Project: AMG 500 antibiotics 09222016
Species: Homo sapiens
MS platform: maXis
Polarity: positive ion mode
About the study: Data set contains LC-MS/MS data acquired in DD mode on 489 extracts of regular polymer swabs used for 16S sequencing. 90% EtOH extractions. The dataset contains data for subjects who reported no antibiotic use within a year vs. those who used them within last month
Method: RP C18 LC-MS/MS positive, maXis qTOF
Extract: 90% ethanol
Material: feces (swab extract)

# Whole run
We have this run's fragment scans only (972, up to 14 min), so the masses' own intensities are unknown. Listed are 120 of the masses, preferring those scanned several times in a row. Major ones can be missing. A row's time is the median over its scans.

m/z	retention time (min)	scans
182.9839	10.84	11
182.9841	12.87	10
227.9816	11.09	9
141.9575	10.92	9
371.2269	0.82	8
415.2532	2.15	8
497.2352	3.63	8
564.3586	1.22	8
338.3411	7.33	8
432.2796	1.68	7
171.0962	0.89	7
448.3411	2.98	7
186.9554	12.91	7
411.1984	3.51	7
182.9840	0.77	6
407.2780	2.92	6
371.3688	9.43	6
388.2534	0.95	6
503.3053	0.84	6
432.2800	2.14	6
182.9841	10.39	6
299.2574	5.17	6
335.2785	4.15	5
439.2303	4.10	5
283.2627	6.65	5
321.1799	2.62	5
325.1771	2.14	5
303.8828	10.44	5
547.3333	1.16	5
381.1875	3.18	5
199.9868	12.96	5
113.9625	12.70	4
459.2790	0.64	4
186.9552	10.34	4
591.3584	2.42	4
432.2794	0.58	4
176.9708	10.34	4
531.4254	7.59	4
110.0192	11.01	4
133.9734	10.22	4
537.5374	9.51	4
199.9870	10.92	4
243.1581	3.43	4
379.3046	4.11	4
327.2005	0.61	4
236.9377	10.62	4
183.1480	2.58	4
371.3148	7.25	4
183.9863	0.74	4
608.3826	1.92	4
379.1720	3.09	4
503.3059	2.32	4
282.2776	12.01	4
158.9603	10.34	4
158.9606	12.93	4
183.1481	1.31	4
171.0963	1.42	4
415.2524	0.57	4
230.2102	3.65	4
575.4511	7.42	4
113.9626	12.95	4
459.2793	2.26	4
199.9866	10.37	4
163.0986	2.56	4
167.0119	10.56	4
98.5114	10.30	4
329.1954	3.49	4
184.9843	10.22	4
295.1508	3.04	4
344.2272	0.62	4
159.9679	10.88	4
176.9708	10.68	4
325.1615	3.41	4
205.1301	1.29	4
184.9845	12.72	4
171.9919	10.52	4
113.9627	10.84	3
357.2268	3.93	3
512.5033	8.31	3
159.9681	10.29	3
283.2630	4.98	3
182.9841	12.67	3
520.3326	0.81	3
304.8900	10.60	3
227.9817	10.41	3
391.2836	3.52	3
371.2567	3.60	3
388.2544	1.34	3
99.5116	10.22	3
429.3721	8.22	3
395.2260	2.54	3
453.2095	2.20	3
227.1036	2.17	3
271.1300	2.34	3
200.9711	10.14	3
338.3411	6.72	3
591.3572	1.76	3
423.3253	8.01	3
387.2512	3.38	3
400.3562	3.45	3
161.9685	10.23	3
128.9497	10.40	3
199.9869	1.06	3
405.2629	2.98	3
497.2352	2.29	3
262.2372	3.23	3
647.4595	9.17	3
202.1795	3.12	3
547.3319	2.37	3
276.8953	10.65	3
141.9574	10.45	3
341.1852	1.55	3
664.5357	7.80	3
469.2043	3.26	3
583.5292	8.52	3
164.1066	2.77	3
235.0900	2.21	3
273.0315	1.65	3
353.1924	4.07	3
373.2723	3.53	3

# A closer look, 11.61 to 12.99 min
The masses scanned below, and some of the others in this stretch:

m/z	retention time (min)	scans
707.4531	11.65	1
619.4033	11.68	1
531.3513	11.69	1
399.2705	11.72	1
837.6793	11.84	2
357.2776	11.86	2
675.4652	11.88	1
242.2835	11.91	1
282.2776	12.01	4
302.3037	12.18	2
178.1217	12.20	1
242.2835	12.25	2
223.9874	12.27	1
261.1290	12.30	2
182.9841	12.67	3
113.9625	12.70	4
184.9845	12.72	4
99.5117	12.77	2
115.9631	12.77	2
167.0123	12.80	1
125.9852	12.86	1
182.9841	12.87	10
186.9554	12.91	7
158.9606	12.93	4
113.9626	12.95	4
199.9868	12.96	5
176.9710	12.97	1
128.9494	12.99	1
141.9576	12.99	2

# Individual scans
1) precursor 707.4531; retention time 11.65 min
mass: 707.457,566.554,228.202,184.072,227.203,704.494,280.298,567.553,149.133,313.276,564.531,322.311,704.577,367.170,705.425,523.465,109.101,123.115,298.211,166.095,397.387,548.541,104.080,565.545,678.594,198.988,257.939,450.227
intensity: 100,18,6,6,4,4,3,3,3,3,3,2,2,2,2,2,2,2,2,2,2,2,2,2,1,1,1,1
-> Fragments with one fitting formula: 109.101 C8H13+, 104.080 C3H10N3O+. No formula scored well. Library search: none.

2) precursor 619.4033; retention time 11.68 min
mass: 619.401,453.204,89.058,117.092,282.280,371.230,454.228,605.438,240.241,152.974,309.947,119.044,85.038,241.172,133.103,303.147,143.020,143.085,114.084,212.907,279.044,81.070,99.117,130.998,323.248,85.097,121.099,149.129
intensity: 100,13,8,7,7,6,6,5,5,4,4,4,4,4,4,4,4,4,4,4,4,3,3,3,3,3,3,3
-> Fragments with one fitting formula: 143.085 C11H11+, 99.117 C7H15+, 89.058 C4H9O2+, 85.038 C3H5N2O+. No formula scored well. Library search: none.

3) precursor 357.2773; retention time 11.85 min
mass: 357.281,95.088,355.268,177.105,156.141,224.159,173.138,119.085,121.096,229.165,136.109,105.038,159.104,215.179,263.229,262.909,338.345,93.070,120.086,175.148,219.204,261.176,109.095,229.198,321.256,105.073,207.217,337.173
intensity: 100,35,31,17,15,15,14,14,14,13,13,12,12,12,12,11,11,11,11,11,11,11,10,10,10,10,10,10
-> Fragments with one fitting formula: 119.085 C9H11+, 93.070 C7H9+. No formula scored well. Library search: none.

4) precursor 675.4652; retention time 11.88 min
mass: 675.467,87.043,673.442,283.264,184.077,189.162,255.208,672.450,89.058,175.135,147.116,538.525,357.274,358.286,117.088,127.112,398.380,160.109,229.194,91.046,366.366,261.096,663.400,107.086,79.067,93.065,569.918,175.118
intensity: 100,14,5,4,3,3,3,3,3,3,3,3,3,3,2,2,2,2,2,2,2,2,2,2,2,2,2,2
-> Fragments with one fitting formula: 147.116 C11H15+, 127.112 C8H15O+, 89.058 C4H9O2+, 87.043 C4H7O2+. No formula scored well. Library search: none.

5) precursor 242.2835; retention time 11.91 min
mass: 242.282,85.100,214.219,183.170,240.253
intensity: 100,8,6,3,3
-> The ion is C16H36N+.

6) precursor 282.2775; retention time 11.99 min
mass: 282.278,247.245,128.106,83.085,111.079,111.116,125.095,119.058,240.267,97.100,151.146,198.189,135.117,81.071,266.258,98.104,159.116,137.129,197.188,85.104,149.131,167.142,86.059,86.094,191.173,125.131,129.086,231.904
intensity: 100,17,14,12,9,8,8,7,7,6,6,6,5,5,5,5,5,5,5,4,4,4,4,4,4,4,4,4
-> Ion formula probably C18H36NO+.
Annotated peaks: 83.085 C6H11+; 86.059 C4H8NO+; 97.100 C7H13+; 111.079 C7H11O+; 111.116 C8H15+; 125.095 C8H13O+; 125.131 C9H17+; 128.106 C7H14NO+; 135.117 C10H15+; 149.131 C11H17+; 151.146 C11H19+; 167.142 C11H19O+; 197.188 C13H25O+ (C5H11N lost); 240.267 C16H34N+ (C2H2O lost); 282.278 precursor

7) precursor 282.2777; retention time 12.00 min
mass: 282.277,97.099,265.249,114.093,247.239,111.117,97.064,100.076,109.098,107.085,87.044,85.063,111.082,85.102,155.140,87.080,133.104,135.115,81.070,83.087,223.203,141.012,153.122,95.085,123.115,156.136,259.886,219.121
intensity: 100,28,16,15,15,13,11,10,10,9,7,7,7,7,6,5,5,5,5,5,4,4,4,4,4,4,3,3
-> Ion formula probably C18H36NO+.

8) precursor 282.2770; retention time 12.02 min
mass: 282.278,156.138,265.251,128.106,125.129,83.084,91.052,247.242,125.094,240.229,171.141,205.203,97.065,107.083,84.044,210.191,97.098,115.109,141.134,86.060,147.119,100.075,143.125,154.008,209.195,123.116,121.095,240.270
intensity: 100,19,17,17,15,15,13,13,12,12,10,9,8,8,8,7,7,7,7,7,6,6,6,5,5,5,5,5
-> The ion is C18H36NO+. A better scan would help confirm this.

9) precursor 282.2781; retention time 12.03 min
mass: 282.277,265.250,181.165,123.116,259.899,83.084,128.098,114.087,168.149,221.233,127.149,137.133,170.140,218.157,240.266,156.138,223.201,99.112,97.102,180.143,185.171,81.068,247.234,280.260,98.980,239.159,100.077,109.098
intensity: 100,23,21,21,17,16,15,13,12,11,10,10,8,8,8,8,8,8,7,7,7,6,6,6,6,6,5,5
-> Ion formula probably C18H36NO+.

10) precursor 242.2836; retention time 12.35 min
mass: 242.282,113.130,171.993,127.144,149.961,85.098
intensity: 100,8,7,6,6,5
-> The ion is C16H36N+.

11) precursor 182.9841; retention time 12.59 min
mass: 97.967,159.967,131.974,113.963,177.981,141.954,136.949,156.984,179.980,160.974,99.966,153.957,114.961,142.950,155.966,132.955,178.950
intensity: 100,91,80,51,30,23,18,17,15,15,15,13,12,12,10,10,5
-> Reads as inorganic or metal-containing ion.

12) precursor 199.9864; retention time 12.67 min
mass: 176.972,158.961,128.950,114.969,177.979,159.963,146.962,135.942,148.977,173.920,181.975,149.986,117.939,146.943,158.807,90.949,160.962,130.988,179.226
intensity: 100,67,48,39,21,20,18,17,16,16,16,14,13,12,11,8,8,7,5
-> Reads as inorganic or metal-containing ion.

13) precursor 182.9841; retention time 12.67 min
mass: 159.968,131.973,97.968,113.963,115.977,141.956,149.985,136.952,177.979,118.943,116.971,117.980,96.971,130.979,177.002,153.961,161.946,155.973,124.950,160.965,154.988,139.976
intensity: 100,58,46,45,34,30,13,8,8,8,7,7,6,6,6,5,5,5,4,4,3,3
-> Reads as inorganic or metal-containing ion.

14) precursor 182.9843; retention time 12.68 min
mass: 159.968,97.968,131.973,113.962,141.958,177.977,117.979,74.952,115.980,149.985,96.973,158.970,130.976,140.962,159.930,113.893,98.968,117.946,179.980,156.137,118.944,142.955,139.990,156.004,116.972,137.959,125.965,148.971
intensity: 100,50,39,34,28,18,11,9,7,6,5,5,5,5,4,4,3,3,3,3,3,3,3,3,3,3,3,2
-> Reads as inorganic or metal-containing ion.

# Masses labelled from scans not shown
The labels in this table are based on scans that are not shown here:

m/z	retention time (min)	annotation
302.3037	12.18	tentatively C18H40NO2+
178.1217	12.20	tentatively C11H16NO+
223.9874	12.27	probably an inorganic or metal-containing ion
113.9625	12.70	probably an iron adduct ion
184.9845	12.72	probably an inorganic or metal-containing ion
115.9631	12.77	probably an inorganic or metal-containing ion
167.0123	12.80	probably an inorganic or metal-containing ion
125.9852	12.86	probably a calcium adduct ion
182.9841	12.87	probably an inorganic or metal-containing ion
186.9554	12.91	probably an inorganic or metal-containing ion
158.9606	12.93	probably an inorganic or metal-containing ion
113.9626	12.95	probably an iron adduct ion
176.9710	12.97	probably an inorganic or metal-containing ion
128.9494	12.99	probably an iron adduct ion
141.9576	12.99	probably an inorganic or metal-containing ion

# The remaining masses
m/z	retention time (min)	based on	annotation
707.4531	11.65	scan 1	unknown
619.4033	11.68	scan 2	unknown
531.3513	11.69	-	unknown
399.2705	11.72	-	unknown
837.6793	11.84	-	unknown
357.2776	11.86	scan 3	unknown
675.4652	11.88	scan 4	unknown
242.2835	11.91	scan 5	probably C16H36N+
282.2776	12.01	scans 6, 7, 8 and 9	tentatively C18H36NO+
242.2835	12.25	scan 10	probably C16H36N+
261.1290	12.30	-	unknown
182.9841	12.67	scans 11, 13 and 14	probably an inorganic or metal-containing ion
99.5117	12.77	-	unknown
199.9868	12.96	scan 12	probably an inorganic or metal-containing ion